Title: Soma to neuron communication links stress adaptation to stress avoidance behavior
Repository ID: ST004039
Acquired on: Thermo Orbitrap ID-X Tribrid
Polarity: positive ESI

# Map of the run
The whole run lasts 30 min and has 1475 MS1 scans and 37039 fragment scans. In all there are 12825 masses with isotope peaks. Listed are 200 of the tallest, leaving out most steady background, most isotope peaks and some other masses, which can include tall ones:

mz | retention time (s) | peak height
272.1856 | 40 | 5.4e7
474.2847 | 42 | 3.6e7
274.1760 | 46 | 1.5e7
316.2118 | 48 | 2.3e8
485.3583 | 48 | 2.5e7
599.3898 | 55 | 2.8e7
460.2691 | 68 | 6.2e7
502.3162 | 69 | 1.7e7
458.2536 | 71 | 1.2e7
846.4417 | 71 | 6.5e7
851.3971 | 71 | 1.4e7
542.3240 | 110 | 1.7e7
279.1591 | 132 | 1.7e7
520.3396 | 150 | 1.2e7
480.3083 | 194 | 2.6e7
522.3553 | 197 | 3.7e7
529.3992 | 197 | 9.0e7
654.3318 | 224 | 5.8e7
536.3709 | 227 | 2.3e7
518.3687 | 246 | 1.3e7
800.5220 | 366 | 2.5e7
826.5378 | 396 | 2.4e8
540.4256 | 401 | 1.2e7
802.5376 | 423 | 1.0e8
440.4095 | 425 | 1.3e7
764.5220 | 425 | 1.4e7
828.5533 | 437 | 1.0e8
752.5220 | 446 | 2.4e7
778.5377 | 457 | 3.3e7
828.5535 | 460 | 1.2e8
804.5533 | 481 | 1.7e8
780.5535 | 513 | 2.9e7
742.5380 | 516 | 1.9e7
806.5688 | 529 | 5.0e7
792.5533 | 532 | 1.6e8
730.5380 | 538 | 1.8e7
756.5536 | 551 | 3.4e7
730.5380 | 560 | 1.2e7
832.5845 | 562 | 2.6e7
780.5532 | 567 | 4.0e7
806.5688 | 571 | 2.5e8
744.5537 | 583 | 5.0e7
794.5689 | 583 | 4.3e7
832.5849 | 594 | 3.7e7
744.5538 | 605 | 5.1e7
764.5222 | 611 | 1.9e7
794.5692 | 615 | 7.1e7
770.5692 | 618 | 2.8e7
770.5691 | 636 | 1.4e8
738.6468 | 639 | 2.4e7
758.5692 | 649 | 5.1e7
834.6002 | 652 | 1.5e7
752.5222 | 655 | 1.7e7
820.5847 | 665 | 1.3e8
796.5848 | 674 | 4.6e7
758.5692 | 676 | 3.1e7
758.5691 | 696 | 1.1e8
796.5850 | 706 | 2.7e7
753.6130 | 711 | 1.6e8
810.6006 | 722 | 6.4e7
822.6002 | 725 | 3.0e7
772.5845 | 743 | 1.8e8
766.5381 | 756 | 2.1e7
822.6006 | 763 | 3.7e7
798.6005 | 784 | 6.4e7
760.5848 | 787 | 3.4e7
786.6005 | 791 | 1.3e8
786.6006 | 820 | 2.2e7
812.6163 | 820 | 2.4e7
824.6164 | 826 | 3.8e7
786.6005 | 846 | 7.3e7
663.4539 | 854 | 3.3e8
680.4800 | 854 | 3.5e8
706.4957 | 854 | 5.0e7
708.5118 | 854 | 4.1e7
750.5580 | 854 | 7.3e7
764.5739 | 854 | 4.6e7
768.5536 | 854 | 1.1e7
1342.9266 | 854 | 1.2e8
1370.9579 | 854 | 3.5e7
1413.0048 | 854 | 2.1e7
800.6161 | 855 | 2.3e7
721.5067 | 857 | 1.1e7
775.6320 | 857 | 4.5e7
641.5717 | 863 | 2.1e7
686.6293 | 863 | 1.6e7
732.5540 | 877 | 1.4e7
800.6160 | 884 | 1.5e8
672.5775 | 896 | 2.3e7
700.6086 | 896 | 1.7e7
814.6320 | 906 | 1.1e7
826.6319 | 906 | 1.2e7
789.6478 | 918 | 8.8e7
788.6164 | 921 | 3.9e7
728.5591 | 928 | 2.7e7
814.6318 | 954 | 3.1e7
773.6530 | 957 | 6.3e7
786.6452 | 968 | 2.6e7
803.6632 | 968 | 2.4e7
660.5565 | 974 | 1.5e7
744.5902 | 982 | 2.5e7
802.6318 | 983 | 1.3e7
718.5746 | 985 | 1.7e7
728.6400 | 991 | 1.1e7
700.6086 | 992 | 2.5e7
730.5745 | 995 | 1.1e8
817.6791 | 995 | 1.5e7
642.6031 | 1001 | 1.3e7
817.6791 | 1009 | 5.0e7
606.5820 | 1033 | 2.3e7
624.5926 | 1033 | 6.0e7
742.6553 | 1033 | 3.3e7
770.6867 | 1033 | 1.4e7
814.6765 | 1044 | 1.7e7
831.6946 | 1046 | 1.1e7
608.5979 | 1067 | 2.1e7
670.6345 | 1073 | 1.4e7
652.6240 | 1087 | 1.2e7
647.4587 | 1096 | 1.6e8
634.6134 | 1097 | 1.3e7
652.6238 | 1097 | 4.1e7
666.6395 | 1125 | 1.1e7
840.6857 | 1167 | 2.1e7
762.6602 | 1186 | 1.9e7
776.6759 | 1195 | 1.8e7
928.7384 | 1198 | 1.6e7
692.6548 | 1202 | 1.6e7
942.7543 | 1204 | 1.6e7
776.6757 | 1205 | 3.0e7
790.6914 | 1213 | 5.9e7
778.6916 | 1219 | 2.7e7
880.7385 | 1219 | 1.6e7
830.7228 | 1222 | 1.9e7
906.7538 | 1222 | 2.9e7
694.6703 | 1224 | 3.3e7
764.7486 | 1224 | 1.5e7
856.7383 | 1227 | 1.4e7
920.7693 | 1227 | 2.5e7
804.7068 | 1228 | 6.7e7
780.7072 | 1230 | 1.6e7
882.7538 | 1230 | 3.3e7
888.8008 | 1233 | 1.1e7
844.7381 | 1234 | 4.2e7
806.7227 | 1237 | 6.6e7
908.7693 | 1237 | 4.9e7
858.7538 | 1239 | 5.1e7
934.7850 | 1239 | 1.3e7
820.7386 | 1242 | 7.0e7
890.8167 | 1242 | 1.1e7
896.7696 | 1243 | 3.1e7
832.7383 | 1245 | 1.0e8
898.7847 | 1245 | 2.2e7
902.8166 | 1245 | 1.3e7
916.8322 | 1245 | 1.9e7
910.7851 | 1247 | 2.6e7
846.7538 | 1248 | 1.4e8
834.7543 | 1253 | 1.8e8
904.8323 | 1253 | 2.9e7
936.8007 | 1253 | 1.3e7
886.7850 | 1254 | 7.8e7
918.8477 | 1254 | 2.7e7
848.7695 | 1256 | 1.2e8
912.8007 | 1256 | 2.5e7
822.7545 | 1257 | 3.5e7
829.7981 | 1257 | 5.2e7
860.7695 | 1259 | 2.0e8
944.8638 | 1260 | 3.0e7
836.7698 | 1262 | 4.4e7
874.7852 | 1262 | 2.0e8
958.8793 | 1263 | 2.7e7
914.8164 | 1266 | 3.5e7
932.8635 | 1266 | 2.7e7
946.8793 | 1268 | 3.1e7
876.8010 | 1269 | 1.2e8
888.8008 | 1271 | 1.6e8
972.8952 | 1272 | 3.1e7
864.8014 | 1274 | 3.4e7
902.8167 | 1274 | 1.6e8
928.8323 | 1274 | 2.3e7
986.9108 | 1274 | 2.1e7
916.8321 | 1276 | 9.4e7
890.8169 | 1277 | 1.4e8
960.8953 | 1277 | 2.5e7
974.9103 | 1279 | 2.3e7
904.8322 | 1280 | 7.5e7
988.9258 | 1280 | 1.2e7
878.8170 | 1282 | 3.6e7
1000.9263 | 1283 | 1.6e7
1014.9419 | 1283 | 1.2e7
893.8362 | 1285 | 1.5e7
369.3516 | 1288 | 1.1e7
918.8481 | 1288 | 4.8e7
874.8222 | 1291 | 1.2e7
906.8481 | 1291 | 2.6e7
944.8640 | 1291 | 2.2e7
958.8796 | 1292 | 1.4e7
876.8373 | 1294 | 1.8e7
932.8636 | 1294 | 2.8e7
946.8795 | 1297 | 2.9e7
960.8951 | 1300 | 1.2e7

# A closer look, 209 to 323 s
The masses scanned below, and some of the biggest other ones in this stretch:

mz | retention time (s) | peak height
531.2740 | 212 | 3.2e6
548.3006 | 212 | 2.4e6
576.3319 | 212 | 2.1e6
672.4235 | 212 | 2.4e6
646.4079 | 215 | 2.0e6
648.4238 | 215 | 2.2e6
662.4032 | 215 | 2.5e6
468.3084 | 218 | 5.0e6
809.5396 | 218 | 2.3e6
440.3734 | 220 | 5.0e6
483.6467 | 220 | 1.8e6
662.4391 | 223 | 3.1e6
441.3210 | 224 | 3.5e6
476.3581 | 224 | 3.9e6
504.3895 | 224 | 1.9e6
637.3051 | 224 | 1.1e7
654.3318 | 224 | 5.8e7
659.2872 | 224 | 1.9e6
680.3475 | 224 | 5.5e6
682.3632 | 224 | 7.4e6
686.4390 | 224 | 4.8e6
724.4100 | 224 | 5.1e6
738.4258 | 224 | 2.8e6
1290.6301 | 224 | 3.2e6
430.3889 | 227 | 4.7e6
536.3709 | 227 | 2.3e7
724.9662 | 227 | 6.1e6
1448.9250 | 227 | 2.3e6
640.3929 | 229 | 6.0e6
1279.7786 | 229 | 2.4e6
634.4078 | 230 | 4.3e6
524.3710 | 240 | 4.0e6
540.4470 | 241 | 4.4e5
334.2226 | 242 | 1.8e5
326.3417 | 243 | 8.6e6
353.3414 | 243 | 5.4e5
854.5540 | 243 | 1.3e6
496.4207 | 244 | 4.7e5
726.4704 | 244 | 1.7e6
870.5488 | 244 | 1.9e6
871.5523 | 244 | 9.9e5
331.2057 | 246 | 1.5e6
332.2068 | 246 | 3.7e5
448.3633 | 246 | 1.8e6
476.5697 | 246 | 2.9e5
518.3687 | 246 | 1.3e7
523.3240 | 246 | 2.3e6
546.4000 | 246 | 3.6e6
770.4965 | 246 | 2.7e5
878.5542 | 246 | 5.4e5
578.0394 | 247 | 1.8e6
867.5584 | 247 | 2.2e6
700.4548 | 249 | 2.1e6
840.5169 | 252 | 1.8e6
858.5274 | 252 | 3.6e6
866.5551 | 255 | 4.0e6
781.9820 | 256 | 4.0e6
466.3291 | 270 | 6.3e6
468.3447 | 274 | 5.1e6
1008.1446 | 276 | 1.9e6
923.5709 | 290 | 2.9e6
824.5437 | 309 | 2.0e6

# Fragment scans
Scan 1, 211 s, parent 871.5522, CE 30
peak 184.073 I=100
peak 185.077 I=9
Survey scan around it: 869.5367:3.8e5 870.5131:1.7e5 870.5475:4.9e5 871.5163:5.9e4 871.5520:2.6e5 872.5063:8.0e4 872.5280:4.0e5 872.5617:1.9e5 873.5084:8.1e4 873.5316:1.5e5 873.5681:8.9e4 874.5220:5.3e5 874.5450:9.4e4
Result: Best ion formula, uncertain: C46H81NO12P+. What was isolated is the M+1 isotope of that ion. Estimated probability 0.80.

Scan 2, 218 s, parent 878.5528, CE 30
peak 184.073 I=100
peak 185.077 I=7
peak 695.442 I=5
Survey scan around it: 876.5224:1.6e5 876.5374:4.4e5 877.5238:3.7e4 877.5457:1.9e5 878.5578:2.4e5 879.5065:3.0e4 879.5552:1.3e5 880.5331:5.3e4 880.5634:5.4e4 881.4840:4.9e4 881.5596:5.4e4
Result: Best ion formula, uncertain: C48H81NO11P+. Estimated probability 0.58.
Annotated peaks: 184.073: C5H15NO4P+

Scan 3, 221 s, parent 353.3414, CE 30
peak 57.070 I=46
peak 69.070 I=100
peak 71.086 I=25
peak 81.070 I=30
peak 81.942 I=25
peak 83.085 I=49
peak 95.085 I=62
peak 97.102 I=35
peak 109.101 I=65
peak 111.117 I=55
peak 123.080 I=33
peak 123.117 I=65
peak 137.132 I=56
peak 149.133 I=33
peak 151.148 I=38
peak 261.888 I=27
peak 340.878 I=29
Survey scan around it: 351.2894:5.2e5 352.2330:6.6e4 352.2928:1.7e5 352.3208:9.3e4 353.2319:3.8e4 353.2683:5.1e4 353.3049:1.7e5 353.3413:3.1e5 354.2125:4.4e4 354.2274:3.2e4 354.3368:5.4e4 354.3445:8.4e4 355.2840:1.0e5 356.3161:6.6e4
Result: Ion C23H45O2+, likely [M+H]+ of C23H44O2; structure open. Estimated probability 0.85.
Annotated peaks: 151.148: C11H19+; 137.132: C10H17+; 123.117: C9H15+; 123.080: C8H11O+; 111.117: C8H15+; 109.101: C8H13+; 97.102: C7H13+; 95.085: C7H11+; 83.085: C6H11+; 81.070: C6H9+; 71.086: C5H11+; 69.070: C5H9+; 57.070: C4H9+

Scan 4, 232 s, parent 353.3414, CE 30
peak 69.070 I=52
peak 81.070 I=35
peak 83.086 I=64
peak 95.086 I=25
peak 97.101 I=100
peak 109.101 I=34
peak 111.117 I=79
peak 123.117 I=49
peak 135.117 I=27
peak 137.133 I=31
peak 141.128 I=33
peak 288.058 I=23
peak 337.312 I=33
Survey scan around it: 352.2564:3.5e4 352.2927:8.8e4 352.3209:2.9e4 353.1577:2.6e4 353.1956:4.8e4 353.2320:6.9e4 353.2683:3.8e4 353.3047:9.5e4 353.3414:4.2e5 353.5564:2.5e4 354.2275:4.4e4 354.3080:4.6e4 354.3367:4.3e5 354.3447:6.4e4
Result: Ion C23H45O2+, likely [M+H]+ of C23H44O2; structure open. Estimated probability 0.70.
Annotated peaks: 137.133: C10H17+; 135.117: C10H15+; 123.117: C9H15+; 111.117: C8H15+; 109.101: C8H13+; 97.101: C7H13+; 95.086: C7H11+; 83.086: C6H11+; 81.070: C6H9+; 69.070: C5H9+

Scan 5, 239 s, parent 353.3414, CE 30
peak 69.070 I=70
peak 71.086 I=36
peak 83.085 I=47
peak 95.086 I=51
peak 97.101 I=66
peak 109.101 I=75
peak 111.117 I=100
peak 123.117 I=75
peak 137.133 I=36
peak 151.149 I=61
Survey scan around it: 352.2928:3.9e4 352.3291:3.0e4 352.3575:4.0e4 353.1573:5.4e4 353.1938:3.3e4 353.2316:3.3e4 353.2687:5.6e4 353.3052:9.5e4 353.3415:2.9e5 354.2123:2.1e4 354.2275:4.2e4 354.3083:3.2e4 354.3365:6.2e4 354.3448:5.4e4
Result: Ion C23H45O2+, likely [M+H]+ of C23H44O2; structure open. Estimated probability 0.85.
Annotated peaks: 151.149: C11H19+; 137.133: C10H17+; 123.117: C9H15+; 111.117: C8H15+; 109.101: C8H13+; 97.101: C7H13+; 95.086: C7H11+; 83.085: C6H11+; 71.086: C5H11+; 69.070: C5H9+

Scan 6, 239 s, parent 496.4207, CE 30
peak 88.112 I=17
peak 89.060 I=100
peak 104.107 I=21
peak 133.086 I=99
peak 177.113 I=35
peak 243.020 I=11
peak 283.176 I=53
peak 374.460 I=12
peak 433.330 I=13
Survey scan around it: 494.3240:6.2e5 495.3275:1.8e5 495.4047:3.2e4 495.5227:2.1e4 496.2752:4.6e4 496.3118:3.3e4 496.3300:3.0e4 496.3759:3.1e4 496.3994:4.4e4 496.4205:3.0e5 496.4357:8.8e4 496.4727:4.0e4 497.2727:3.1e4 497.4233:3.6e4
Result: Composition C26H58NO7+; not identified further. Estimated probability 0.92.

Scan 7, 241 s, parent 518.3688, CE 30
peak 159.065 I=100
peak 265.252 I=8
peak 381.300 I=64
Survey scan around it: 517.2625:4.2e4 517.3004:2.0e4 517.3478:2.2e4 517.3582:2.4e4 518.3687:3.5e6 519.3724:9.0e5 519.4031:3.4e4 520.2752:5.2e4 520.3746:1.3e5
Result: Composition C27H52NO8+; not identified further. Estimated probability 1.00.
Annotated peaks: 381.300: C23H41O4+ (C4H11NO4 lost); 265.252: C18H33O+; 159.065: C7H11O4+

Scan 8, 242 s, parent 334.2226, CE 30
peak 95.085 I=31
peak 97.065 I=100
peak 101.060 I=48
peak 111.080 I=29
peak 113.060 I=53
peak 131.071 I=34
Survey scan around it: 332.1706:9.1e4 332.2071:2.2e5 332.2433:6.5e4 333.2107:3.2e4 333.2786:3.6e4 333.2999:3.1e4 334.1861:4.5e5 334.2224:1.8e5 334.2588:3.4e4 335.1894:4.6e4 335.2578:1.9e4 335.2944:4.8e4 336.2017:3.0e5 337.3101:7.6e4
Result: Composition C16H32NO6+; not identified further. Estimated probability 0.95.
Annotated peaks: 131.071: C6H11O3+; 113.060: C6H9O2+; 111.080: C7H11O+; 101.060: C5H9O2+; 97.065: C6H9O+; 95.085: C7H11+

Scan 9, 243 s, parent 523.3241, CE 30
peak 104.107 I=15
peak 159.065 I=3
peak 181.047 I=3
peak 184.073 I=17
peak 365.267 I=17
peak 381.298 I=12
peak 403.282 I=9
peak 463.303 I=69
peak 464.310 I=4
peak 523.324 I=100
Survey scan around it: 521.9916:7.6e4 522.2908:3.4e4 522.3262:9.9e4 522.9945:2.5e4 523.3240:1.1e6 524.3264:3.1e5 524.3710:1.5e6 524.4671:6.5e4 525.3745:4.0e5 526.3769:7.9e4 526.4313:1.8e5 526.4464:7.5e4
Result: Tentatively 2,3-diacetyloxypropyl 12-acetyloxyoctadecanoate, CCCCCCC(CCCCCCCCCCC(=O)OCC(COC(C)=O)OC(C)=O)OC(C)=O or a related isomer (C27H48O8, [M+Na]+). Estimated probability 0.51.
Structure candidates for C27H48O8 [M+Na]+, most likely first: 0.23 2,3-diacetyloxypropyl 12-acetyloxyoctadecanoate, CCCCCCC(CCCCCCCCCCC(=O)OCC(COC(C)=O)OC(C)=O)OC(C)=O; 0.09 2,3-diacetyloxypropyl 3-acetyloxyoctadecanoate, CCCCCCCCCCCCCCCC(CC(=O)OCC(COC(C)=O)OC(C)=O)OC(C)=O; 0.05 2,3-diacetyloxypropyl 10-acetyloxyoctadecanoate, CCCCCCCCC(CCCCCCCCC(=O)OCC(COC(C)=O)OC(C)=O)OC(C)=O; 0.05 2,3-diacetyloxypropyl 9-acetyloxyoctadecanoate, CCCCCCCCCC(CCCCCCCC(=O)OCC(COC(C)=O)OC(C)=O)OC(C)=O; 0.05 CCCCCCCC(CCCCCCCCCC(=O)OCC(COC(C)=O)OC(C)=O)OC(C)=O; 0.53 something else
Annotated peaks: 523.324: C27H48NaO8+ precursor; 463.303: C25H44NaO6+ (C2H4O2 lost); 403.282: C23H40NaO4+ (C4H8O4 lost); 381.298: C23H41O4+ (C4H7NaO4 lost); 365.267: C20H38NaO4+ (C7H10O4 lost); 181.047: C7H10NaO4+; 159.065: C7H11O4+

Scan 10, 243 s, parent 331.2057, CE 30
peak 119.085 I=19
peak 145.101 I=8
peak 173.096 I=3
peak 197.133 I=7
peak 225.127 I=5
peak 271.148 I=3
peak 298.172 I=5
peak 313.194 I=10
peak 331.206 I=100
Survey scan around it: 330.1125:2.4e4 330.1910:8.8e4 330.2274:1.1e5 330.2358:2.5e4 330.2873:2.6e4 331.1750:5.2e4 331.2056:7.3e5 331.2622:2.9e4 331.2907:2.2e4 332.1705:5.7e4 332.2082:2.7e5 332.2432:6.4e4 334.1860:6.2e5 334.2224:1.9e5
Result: Composition C24H27O+; not identified further. Estimated probability 0.98. Likely class: Benzene and substituted derivatives.
Annotated peaks: 331.206: C24H27O+ precursor; 313.194: C24H25+ (H2O lost); 271.148: C21H19+ (C3H8O lost); 225.127: C16H17O+ (C8H10 lost); 197.133: C15H17+ (C9H10O lost); 173.096: C12H13O+ (C12H14 lost); 145.101: C11H13+ (C13H14O lost); 119.085: C9H11+

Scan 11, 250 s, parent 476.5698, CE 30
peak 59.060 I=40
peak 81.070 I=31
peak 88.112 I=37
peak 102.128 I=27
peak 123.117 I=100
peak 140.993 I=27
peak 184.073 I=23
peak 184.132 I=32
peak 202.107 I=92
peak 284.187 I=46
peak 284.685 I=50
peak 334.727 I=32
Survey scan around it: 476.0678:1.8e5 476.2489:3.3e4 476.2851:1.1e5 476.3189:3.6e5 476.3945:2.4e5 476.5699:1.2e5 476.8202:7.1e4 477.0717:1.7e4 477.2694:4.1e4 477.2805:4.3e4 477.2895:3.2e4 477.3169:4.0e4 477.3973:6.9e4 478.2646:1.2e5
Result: Small ions: 102.128 C6H16N+, 88.112 C5H14N+, 81.070 C6H9+, 59.060 C2H7N2+. No formula scored well. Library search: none. The spectrum may be mixed.

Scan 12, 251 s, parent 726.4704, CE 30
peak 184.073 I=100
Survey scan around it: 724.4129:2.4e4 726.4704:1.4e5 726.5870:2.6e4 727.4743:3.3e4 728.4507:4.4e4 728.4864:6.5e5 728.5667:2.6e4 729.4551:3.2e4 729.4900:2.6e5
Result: Best ion formula, uncertain: C39H69NO9P+. This ion alone may not settle the call. Estimated probability 0.72.
Annotated peaks: 184.073: C5H15NO4P+

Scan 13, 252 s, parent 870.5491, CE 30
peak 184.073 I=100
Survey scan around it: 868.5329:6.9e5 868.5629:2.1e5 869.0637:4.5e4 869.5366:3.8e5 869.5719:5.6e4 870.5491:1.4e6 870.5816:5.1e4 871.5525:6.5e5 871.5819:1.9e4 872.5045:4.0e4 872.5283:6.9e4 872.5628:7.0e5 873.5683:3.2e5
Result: Best ion formula, uncertain: C46H81NO12P+. Estimated probability 0.82.
Structure candidates for C46H81NO12P [M+H]+, most likely first: 0.06 CCCCCC(O)C=CC1C(=O)CC(O)C1CCCCCCC(=O)OCC(COP(=O)(O)OCC[N+](C)(C)C)OC(=O)CCCCCCCCc1oc(CCC)c(C)c1C; 0.06 CCCCCC(O)C=CC1C(=O)CC(O)C1CCCCCCC(=O)OC(COC(=O)CCCCCCCCc1oc(CCC)c(C)c1C)COP(=O)(O)OCC[N+](C)(C)C; 0.88 something else
Annotated peaks: 184.073: C5H15NO4P+

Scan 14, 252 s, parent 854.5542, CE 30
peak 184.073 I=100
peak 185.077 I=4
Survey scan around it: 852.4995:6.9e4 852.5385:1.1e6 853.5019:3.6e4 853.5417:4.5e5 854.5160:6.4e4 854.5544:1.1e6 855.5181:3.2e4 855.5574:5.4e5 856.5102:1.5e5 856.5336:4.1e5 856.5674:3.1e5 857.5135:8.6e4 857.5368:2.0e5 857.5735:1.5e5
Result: Best ion formula, uncertain: C46H81NO11P+. Estimated probability 0.72.
Annotated peaks: 184.073: C5H15NO4P+

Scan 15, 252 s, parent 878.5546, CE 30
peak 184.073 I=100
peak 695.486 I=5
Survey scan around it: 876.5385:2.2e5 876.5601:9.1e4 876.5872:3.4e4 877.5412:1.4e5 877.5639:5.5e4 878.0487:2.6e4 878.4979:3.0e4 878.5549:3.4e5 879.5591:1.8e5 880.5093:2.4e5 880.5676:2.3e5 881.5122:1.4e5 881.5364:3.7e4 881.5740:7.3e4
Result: Best ion formula, uncertain: C48H81NO11P+. Estimated probability 0.58.
Annotated peaks: 184.073: C5H15NO4P+

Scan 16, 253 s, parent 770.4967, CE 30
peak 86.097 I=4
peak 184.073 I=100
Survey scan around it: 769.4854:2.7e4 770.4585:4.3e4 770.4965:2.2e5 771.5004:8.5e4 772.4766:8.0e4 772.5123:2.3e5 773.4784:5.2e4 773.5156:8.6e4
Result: Ion C41H73NO10P+, likely [M+H]+ of C41H72NO10P; structure open. Estimated probability 0.72.
Annotated peaks: 184.073: C5H15NO4P+; 86.097: C5H12N+

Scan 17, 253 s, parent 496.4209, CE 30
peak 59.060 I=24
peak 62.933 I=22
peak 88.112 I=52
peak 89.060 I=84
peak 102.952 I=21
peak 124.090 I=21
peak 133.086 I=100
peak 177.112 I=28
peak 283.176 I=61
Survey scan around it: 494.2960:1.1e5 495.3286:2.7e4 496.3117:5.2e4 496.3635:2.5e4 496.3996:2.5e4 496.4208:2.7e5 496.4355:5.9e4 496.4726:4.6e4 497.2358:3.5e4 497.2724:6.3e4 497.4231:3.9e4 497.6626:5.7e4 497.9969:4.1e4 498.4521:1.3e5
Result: Best ion formula, uncertain: C26H58NO7+. Estimated probability 0.68.
Annotated peaks: 283.176: C12H27O7+

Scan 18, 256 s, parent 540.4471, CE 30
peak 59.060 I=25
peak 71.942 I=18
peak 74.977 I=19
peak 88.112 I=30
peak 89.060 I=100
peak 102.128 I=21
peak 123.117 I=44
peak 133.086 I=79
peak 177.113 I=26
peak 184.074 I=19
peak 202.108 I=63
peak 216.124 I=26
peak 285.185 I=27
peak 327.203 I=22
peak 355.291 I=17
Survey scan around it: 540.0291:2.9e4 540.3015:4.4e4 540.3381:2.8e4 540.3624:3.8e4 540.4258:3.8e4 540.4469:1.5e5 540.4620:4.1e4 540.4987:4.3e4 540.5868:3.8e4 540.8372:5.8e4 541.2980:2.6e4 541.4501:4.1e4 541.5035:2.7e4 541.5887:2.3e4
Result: Composition C28H62NO8+; not identified further. Estimated probability 0.97. Likely class: Organooxygen compounds. A better scan would help confirm this. The spectrum may be mixed.
Annotated peaks: 202.108: C9H16NO4+; 123.117: C9H15+

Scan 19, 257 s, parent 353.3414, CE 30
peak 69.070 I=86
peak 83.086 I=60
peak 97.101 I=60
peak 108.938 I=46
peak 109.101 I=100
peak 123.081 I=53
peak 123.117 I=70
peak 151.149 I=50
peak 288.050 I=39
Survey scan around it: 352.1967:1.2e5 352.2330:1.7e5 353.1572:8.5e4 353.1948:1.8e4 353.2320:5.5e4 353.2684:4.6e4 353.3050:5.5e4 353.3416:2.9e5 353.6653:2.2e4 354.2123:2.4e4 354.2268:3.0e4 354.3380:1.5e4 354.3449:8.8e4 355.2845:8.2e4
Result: Composition C23H45O2+; not identified further. Estimated probability 0.98.
Annotated peaks: 151.149: C11H19+; 123.117: C9H15+; 123.081: C8H11O+; 109.101: C8H13+; 97.101: C7H13+; 83.086: C6H11+; 69.070: C5H9+

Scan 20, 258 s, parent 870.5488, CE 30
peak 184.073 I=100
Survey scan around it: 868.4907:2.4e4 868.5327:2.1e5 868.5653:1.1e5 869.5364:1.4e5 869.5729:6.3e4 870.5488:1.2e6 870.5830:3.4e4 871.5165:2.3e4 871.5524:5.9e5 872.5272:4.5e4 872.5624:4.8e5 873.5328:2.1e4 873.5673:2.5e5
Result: Best ion formula, uncertain: C46H81NO12P+. Estimated probability 0.82.
Structure candidates for C46H81NO12P [M+H]+, most likely first: 0.06 CCCCCC(O)C=CC1C(=O)CC(O)C1CCCCCCC(=O)OCC(COP(=O)(O)OCC[N+](C)(C)C)OC(=O)CCCCCCCCc1oc(CCC)c(C)c1C; 0.06 CCCCCC(O)C=CC1C(=O)CC(O)C1CCCCCCC(=O)OC(COC(=O)CCCCCCCCc1oc(CCC)c(C)c1C)COP(=O)(O)OCC[N+](C)(C)C; 0.88 something else
Annotated peaks: 184.073: C5H15NO4P+

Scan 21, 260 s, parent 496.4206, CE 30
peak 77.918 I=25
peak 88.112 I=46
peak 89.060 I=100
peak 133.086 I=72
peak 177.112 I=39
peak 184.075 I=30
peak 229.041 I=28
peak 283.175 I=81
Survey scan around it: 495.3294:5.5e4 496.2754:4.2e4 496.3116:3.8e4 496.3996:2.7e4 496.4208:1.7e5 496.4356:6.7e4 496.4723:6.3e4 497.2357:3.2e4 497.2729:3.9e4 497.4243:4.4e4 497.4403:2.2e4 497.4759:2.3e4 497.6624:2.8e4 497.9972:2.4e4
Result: Composition C26H58NO7+; not identified further. Estimated probability 0.92.
Annotated peaks: 283.175: C12H27O7+

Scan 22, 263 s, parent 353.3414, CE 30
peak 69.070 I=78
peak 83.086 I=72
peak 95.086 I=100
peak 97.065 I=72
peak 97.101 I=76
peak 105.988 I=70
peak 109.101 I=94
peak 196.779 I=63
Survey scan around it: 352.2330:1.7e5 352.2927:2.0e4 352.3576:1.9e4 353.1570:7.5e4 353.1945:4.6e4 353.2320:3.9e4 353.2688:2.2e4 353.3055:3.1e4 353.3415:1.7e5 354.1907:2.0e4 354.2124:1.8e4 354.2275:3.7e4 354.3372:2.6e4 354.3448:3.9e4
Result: Ion C23H45O2+, likely [M+H]+ of C23H44O2; structure open. Estimated probability 0.92.
Annotated peaks: 109.101: C8H13+; 97.101: C7H13+; 97.065: C6H9O+; 95.086: C7H11+; 83.086: C6H11+; 69.070: C5H9+

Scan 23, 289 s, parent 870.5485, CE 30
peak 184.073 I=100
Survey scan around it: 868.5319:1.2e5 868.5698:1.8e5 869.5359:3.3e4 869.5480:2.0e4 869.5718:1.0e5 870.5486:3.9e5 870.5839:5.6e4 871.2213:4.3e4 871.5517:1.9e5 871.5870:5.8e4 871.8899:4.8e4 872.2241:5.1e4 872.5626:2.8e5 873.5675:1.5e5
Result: Best ion formula, uncertain: C46H81NO12P+. Estimated probability 0.82.
Structure candidates for C46H81NO12P [M+H]+, most likely first: 0.06 CCCCCC(O)C=CC1C(=O)CC(O)C1CCCCCCC(=O)OCC(COP(=O)(O)OCC[N+](C)(C)C)OC(=O)CCCCCCCCc1oc(CCC)c(C)c1C; 0.06 CCCCCC(O)C=CC1C(=O)CC(O)C1CCCCCCC(=O)OC(COC(=O)CCCCCCCCc1oc(CCC)c(C)c1C)COP(=O)(O)OCC[N+](C)(C)C; 0.88 something else
Annotated peaks: 184.073: C5H15NO4P+

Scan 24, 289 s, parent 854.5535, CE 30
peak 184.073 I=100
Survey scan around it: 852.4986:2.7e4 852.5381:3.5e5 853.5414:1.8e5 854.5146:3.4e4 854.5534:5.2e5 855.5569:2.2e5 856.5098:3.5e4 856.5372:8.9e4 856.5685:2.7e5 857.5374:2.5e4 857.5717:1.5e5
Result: Best ion formula, uncertain: C46H81NO11P+. Estimated probability 0.72.
Annotated peaks: 184.073: C5H15NO4P+

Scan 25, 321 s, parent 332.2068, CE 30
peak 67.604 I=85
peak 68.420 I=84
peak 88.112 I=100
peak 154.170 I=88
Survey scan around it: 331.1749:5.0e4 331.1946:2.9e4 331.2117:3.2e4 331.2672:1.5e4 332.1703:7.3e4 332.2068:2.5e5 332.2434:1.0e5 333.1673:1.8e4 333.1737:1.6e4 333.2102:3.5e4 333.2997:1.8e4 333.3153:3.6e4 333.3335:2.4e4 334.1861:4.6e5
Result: Composition C16H30NO6+; not identified further. A better scan would help confirm this. Much of the strong signal is not assigned to this ion.

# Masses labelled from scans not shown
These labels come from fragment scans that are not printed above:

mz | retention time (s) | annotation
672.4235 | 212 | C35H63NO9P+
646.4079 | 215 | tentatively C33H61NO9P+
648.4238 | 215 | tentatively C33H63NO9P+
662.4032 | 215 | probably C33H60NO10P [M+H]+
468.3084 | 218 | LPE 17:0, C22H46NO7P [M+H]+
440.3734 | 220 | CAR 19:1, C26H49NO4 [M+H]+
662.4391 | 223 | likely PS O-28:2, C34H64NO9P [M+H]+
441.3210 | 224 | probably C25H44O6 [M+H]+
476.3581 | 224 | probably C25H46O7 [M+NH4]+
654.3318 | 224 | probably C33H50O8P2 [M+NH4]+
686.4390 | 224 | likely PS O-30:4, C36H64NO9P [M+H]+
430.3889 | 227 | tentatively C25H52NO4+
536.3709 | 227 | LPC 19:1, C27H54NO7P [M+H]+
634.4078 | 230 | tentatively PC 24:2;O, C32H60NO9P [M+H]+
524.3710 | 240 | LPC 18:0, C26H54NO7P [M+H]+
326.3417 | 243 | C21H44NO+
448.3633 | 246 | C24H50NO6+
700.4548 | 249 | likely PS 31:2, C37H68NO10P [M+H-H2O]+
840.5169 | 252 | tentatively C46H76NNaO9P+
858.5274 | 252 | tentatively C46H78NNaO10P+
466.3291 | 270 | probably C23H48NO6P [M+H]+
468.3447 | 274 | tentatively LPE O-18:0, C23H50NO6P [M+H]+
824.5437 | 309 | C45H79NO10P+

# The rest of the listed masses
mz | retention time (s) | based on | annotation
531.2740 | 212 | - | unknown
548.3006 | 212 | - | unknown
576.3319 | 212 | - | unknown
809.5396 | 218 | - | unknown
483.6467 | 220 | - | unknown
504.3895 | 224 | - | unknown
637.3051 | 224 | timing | probably [M+H]+ of the molecule that gives 654.3318 (C33H50O8P2)
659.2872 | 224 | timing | probably [M+Na]+ of the molecule that gives 654.3318 (C33H50O8P2)
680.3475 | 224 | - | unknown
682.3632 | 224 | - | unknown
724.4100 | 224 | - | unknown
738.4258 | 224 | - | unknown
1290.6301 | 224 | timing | probably [2M+NH4]+ of the molecule that gives 654.3318 (C33H50O8P2)
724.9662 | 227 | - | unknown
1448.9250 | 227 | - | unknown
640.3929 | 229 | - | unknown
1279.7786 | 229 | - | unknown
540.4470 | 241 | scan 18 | probably C28H62NO8+ (the spectrum may be mixed)
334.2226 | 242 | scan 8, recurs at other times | C16H32NO6+ (perhaps background, or a peak's tail)
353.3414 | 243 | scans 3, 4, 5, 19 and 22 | probably C23H44O2 [M+H]+
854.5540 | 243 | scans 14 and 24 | tentatively C46H81NO11P+
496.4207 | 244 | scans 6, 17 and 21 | C26H58NO7+
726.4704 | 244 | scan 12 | tentatively C39H69NO9P+
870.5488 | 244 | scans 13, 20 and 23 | tentatively C46H81NO12P+
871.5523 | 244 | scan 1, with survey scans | probably an isotope peak of 870.5488
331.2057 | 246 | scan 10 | C24H27O+
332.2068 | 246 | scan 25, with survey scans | probably an isotope peak of 331.2057, and not the ion that its scan alone suggests
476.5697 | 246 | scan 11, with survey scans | probably an isotope peak of 476.0681
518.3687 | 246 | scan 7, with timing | probably [M+NH4]+ of the molecule that gives 523.3240 (C27H48O8)
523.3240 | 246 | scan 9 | tentatively 2,3-diacetyloxypropyl 12-acetyloxyoctadecanoate or an isomer, C27H48O8 [M+Na]+
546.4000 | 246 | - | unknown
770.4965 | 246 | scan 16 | probably C41H72NO10P [M+H]+
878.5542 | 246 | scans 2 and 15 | tentatively C48H81NO11P+
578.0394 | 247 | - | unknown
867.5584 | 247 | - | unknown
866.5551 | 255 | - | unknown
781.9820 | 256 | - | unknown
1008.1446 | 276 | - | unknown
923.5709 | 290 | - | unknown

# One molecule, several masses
- At 224 s, 4 masses probably come from one molecule, C33H50O8P2: 654.3318 [M+NH4]+, 637.3051 [M+H]+, 659.2872 [M+Na]+ and 1290.6301 [2M+NH4]+.
- At 246 s, 2 masses probably come from one molecule, tentatively 2,3-diacetyloxypropyl 12-acetyloxyoctadecanoate or an isomer (C27H48O8): 523.3240 [M+Na]+ and 518.3687 [M+NH4]+.